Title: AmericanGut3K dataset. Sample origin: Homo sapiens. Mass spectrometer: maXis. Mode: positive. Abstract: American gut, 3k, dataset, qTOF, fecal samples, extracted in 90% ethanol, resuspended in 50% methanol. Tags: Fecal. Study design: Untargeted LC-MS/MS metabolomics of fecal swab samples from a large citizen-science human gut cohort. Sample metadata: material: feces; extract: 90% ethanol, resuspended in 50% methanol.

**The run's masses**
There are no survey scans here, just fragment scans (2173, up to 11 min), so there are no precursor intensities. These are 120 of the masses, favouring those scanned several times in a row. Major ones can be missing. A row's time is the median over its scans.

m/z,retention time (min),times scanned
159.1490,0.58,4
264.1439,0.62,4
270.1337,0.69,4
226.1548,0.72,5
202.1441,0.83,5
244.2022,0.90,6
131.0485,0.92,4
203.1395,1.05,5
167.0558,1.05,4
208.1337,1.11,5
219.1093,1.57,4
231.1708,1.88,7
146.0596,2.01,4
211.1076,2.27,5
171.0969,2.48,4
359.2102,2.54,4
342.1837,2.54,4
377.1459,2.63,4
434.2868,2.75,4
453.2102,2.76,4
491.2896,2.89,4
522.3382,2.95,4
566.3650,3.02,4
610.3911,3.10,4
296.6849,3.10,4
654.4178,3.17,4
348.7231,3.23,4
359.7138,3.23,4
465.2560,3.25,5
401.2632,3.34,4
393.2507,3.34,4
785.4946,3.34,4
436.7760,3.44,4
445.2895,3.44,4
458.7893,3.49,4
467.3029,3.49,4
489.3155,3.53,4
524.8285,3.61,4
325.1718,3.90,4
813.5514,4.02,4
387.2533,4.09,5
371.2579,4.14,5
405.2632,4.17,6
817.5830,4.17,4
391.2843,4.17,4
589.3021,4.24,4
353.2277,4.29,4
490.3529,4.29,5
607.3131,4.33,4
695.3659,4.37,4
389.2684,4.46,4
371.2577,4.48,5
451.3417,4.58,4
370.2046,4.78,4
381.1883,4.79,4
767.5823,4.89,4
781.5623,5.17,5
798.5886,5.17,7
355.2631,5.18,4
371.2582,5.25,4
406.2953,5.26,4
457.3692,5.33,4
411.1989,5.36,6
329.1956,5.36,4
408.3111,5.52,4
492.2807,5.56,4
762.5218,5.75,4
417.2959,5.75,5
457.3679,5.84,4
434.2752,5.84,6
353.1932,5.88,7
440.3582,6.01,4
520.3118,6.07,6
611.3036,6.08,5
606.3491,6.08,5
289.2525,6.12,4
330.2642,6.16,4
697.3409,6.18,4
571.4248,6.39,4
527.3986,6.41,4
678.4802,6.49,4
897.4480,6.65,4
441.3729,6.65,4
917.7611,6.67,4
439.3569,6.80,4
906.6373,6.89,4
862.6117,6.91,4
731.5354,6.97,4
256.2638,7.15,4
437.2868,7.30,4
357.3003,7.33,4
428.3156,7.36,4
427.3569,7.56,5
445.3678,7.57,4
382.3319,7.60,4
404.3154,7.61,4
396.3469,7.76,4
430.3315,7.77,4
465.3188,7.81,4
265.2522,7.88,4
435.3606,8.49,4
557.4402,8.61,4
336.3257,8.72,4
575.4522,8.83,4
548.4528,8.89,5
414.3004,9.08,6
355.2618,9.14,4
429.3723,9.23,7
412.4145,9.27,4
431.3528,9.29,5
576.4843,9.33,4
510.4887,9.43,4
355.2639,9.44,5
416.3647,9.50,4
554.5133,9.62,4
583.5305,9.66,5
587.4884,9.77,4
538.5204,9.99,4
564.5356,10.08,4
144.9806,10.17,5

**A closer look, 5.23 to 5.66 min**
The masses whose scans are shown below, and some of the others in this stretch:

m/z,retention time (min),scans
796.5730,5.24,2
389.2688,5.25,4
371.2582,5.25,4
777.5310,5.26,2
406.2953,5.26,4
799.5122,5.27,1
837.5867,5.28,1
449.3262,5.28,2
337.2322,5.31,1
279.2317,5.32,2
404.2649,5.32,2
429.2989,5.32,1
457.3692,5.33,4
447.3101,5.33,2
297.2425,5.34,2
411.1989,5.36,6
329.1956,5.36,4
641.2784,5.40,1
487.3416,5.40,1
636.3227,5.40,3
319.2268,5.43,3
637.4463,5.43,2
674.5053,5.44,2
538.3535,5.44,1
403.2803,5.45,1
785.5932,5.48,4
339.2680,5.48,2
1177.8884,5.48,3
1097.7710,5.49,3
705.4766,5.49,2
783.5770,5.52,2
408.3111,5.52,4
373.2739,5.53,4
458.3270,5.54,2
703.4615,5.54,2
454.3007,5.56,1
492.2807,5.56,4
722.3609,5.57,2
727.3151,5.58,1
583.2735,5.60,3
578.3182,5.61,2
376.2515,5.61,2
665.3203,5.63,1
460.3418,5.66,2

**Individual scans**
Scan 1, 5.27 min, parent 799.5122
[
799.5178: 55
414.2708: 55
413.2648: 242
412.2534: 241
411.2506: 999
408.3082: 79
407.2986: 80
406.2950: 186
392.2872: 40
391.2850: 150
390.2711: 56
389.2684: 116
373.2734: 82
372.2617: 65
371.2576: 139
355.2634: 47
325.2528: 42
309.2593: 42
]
Fragment formulas: 413.2648 C24H38NaO4+, 371.2576 C24H35O3+. Composition C48H72NaO8+; not identified further. Estimated probability 1.00. Likely class: Steroids and steroid derivatives.

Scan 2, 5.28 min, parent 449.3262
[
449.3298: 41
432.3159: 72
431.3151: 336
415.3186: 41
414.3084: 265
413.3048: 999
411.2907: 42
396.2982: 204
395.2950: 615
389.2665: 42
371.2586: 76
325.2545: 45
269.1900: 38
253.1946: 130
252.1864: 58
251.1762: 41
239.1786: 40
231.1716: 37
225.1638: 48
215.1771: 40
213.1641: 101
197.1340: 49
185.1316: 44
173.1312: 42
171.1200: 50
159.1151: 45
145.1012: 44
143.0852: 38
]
Assigned product ions: 431.3151 C27H43O4+, 413.3048 C27H41O3+, 395.2950 C27H39O2+. Composition C27H45O5+; not identified further. Estimated probability 0.97. Likely class: Steroids and steroid derivatives.

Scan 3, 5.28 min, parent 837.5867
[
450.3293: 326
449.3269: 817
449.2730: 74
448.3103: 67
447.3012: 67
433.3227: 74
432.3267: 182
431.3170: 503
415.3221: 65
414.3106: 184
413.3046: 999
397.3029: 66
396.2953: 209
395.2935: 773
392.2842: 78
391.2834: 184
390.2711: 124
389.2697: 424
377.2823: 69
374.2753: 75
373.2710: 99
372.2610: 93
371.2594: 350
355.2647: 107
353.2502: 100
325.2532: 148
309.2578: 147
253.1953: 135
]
Assigned product ions: 449.3269 C27H45O5+, 413.3046 C27H41O3+, 395.2935 C27H39O2+, 391.2834 C24H39O4+. Tentative composition C51H81O9+. Estimated probability 0.51.

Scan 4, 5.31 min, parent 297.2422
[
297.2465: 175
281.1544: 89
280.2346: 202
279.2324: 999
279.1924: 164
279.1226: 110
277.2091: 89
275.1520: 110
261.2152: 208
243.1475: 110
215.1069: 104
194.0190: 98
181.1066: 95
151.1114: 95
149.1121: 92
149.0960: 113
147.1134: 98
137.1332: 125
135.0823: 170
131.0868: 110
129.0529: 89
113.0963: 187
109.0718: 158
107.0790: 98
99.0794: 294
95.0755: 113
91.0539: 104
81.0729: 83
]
Fragment formulas: 149.0960 C10H13O+, 113.0963 C7H13O+, 99.0794 C6H11O+. Composition C18H33O3+; not identified further.

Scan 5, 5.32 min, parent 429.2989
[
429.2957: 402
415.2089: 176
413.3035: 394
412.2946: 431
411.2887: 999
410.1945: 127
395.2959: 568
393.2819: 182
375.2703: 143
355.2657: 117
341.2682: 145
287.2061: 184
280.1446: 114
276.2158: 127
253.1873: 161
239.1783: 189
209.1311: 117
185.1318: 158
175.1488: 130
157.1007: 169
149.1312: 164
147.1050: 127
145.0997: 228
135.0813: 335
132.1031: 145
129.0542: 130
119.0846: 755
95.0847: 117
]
Precursor loses H2O to 411.2887. Fragment formulas: 411.2887 C27H39O3+, 239.1783 C18H23+, 157.1007 C12H13+, 119.0846 C9H11+. Composition C27H41O4+; not identified further.

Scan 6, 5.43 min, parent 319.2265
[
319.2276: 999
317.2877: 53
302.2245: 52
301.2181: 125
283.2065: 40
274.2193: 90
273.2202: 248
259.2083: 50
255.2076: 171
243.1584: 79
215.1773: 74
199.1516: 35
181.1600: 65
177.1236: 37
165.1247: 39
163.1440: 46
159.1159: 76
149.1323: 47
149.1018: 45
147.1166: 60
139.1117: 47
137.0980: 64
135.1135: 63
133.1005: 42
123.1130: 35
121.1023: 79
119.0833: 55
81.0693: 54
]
Precursor loses CH2O2 to 273.2202. Assigned product ions: 273.2202 C19H29O+, 159.1159 C12H15+, 147.1166 C11H15+. Composition C20H31O3+; not identified further.

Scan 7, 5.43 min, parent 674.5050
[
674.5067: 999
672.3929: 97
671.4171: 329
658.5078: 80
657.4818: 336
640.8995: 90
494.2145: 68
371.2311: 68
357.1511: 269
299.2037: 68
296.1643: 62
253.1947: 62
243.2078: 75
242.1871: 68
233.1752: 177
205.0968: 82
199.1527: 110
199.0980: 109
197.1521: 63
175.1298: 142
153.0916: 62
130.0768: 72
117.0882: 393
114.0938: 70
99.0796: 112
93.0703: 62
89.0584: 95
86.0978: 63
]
Tentative composition C33H72NO12+. This scan alone may not settle the call.

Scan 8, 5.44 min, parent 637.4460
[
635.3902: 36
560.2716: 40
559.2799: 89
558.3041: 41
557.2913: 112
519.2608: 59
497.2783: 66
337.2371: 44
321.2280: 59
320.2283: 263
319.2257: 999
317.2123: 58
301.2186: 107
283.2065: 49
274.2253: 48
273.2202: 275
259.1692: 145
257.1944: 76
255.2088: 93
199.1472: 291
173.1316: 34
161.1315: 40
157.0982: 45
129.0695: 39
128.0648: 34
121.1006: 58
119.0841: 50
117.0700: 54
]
Tentative composition C40H61O6+. This scan alone may not settle the call. Estimated probability 0.84.

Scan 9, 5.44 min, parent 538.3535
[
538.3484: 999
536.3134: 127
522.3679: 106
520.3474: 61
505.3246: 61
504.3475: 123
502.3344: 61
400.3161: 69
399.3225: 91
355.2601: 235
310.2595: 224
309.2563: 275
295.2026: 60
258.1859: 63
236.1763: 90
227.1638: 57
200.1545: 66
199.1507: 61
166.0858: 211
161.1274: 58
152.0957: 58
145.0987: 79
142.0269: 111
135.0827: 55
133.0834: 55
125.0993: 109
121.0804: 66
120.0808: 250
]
Fragments with one fitting formula: 120.0808 C8H10N+. No confident formula. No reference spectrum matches.

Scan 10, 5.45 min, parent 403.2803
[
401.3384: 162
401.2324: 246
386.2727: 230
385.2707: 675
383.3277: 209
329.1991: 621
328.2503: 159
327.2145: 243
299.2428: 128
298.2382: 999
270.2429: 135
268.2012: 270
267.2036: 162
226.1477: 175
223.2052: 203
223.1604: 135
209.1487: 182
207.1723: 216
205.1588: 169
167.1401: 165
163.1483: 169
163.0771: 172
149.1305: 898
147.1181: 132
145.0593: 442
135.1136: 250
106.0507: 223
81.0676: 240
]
Tentative composition C20H39N2O6+. This scan alone may not settle the call.

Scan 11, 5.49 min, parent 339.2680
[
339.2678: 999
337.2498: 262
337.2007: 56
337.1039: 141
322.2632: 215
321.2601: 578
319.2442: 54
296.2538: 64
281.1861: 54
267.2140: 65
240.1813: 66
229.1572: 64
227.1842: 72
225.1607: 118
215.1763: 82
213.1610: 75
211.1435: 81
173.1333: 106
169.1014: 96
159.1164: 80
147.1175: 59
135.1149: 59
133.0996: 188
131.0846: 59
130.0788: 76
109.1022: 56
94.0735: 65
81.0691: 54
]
Peaks explained: 229.1572 C16H21O+, 169.1014 C13H13+, 159.1164 C12H15+. Tentative composition C24H35O+.

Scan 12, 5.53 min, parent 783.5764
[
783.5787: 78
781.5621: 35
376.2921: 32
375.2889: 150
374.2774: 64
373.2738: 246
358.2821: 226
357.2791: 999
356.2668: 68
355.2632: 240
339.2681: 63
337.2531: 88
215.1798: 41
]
Assigned ions: 375.2889 C24H39O3+, 373.2738 C24H37O3+, 357.2791 C24H37O2+, 355.2632 C24H35O2+. Tentatively CC(CCC(=O)O)C1CCC2C3C(O)CC4CC(OC(=O)CCC(C)C5CCC6C7C(O)CC8CC(O)CCC8(C)C7CC(O)C56C)CCC4(C)C3CCC12C or a related isomer (C48H78O8, [M+H]+). Estimated probability 0.52.
Candidates for C48H78O8 [M+H]+, with the chance of each:
  CC(CCC(=O)O)C1CCC2C3C(O)CC4CC(OC(=O)CCC(C)C5CCC6C7C(O)CC8CC(O)CCC8(C)C7CC(O)C56C)CCC4(C)C3CCC12C 38%
  CC(CCC(=O)OC1CCC2(C)C(C1)CC(O)C1C2CC(O)C2(C)C(C(C)CCC(=O)O)CCC12)C1CCC2C3CCC4CC(O)CCC4(C)C3CC(O)C12C 10%
  CC(CCC(=O)OC1CCC2(C)C(C1)CC(O)C1C2CC(O)C2(C)C(C(C)CCC(=O)O)CCC12)C1CCC2C3C(O)CC4CC(O)CCC4(C)C3CCC12C 7%
  none of these 45%

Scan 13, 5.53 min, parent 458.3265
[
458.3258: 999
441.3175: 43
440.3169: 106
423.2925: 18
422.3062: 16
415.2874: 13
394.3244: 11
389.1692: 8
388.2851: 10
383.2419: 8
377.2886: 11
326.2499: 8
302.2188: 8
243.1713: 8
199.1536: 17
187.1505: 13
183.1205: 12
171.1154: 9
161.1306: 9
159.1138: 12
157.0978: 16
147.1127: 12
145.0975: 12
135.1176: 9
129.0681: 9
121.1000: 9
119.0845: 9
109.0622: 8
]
Composition C28H44NO4+; not identified further.

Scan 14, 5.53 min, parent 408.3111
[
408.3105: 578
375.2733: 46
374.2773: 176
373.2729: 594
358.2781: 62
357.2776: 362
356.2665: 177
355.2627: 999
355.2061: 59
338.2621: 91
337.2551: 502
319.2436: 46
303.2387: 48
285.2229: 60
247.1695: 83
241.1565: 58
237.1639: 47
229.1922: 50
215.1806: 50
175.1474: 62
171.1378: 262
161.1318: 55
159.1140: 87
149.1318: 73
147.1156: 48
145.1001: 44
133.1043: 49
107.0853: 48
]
Precursor loses H2O + NH3 to 373.2729. Assigned product ions: 373.2729 C24H37O3+, 355.2627 C24H35O2+, 171.1378 C10H19O2+. Tentatively 7alpha-hydroxy-3-oxo-5beta-cholan-24-oate, CC(CCC(=O)O)C1CCC2C3C(O)CC4CC(=O)CCC4(C)C3CCC12C or a related isomer (C24H38O4, [M+NH4]+). Estimated probability 0.65. Likely class: Steroids and steroid derivatives.
Candidates for C24H38O4 [M+NH4]+, with the chance of each:
  7alpha-hydroxy-3-oxo-5beta-cholan-24-oate, CC(CCC(=O)O)C1CCC2C3C(O)CC4CC(=O)CCC4(C)C3CCC12C 39%
  12alpha-hydroxy-3-oxo-5beta-cholan-24-oate, CC(CCC(=O)O)C1CCC2C3CCC4CC(=O)CCC4(C)C3CC(O)C12C 24%
  3beta-Hydroxy-11-oxo-5beta-cholan-24-oic Acid, CC(CCC(=O)O)C1CCC2C3CCC4CC(O)CCC4(C)C3C(=O)CC12C 6%
  CC(CCC(=O)O)C1CCC2C3CC(=O)C4CC(O)CCC4(C)C3CCC12C 5%
  none of these 26%

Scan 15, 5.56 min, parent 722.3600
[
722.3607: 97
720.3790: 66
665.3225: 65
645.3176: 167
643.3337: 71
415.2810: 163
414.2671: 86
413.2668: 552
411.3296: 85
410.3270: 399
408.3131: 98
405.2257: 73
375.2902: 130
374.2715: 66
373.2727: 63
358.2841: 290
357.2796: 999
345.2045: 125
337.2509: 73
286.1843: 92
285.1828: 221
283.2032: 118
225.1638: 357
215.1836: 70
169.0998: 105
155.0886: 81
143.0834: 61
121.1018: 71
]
Tentative composition C33H56NO16+. This scan alone may not settle the call.

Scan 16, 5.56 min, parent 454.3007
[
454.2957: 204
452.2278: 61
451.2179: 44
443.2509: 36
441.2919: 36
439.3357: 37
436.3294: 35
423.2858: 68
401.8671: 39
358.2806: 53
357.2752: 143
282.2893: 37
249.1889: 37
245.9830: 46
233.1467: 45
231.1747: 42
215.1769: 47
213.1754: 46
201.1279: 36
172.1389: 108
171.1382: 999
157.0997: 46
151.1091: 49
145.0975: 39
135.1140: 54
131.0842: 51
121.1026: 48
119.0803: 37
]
Ion C21H44NO9+, likely [M+NH4]+ of C21H40O9; structure open. This scan alone may not settle the call. Estimated probability 0.91.
Candidates for C21H40O9 [M+NH4]+, with the chance of each:
  CCCCCCCC(=O)OCCOCCOCCOCCOCCOCC(=O)OC 23%
  CCCCCCCC(=O)OCCOCCOCCOCCOCCOCCC(=O)O 22%
  none of these 55%

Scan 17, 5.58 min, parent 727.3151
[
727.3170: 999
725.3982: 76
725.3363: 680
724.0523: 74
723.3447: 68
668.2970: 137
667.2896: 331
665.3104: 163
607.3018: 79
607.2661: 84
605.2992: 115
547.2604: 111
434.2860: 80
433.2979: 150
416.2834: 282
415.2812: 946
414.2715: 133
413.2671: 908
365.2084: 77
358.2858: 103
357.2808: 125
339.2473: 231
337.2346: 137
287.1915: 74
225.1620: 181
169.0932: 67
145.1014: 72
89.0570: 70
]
Tentative composition C33H52NaO16+. Another ion of the same compound would help confirm this. Estimated probability 0.50.

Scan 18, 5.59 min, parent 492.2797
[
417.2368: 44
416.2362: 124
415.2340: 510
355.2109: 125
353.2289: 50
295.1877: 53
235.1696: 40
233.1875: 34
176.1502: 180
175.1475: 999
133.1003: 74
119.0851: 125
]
Peaks explained: 355.2109 C19H31O6+, 175.1475 C13H19+, 133.1003 C10H13+, 119.0851 C9H11+. Ion C23H42NO10+, likely [M+NH4]+ of C23H38O10; structure open. Estimated probability 0.87. Likely class: Carboxylic acids and derivatives.
Candidates for C23H38O10 [M+NH4]+, with the chance of each:
  (4,6,7,9-tetraacetyloxy-5-propyldecan-2-yl) acetate, CCCC(C(CC(C)OC(C)=O)OC(C)=O)C(OC(C)=O)C(CC(C)OC(C)=O)OC(C)=O 9%
  CCCC(CC(CC(CC(CC(C)OC(C)=O)OC(C)=O)OC(C)=O)OC(C)=O)OC(C)=O (in silico) 5%
  none of these 86%

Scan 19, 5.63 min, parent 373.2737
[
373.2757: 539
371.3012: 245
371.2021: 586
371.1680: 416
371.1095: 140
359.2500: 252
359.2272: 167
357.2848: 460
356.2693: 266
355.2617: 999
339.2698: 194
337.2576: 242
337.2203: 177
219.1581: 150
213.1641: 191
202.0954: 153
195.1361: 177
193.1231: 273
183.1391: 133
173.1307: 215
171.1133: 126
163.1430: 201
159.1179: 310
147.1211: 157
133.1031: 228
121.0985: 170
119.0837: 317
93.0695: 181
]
Precursor loses H2O to 355.2617. Fragments with one fitting formula: 163.1430 C7H19N2O2+, 93.0695 C7H9+. No confident formula. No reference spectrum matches.

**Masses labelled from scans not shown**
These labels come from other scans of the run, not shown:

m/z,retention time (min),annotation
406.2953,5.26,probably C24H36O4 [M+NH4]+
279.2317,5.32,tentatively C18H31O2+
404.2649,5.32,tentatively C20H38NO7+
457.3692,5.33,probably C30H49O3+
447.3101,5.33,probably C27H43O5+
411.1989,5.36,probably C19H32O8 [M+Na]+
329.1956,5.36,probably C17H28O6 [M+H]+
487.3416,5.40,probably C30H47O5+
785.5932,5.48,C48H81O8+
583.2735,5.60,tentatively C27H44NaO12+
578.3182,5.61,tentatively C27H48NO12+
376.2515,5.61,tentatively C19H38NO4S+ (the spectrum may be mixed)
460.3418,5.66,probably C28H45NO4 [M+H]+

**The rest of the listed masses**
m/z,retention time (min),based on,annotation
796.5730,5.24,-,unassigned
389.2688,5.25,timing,probably [M+H]+ of the molecule that gives 406.2953 (C24H36O4)
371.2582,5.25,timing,probably [M+H-H2O]+ of the molecule that gives 406.2953 (C24H36O4)
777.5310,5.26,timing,probably [2M+H]+ of the molecule that gives 406.2953 (C24H36O4)
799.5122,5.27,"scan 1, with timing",probably [2M+Na]+ of the molecule that gives 406.2953 (C24H36O4)
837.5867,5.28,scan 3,tentatively C51H81O9+
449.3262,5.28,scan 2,C27H45O5+
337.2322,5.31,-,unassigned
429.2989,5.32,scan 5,probably C27H41O4+
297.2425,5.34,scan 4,probably C18H33O3+
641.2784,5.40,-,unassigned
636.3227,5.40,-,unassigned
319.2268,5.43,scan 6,probably C20H31O3+
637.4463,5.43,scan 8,tentatively C40H61O6+
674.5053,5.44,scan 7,tentatively C33H72NO12+
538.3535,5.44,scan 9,unassigned
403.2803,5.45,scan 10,tentatively C20H39N2O6+
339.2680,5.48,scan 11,tentatively C24H35O+
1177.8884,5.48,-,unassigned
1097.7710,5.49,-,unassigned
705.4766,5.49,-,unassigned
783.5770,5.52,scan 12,"tentatively CC(CCC(=O)O)C1CCC2C3C(O)CC4CC(OC(=O)CCC(C)C5CCC6C7C(O)CC8CC(O)CCC8(C)C7CC(O)C56C)CCC4(C)C3CCC12C or an isomer, C48H78O8 [M+H]+"
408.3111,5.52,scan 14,"tentatively 7alpha-hydroxy-3-oxo-5beta-cholan-24-oate or an isomer, C24H38O4 [M+NH4]+"
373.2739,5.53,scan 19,unassigned
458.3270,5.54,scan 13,probably C28H44NO4+
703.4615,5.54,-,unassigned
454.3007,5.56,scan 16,probably C21H40O9 [M+NH4]+
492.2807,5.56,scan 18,probably C23H38O10 [M+NH4]+
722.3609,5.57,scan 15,tentatively C33H56NO16+
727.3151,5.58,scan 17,tentatively C33H52NaO16+
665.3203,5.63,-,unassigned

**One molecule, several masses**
- At 5.26 min, 5 masses probably come from one molecule, C24H36O4: 406.2953 [M+NH4]+, 389.2688 [M+H]+, 371.2582 [M+H-H2O]+, 777.5310 [2M+H]+ and 799.5122 [2M+Na]+.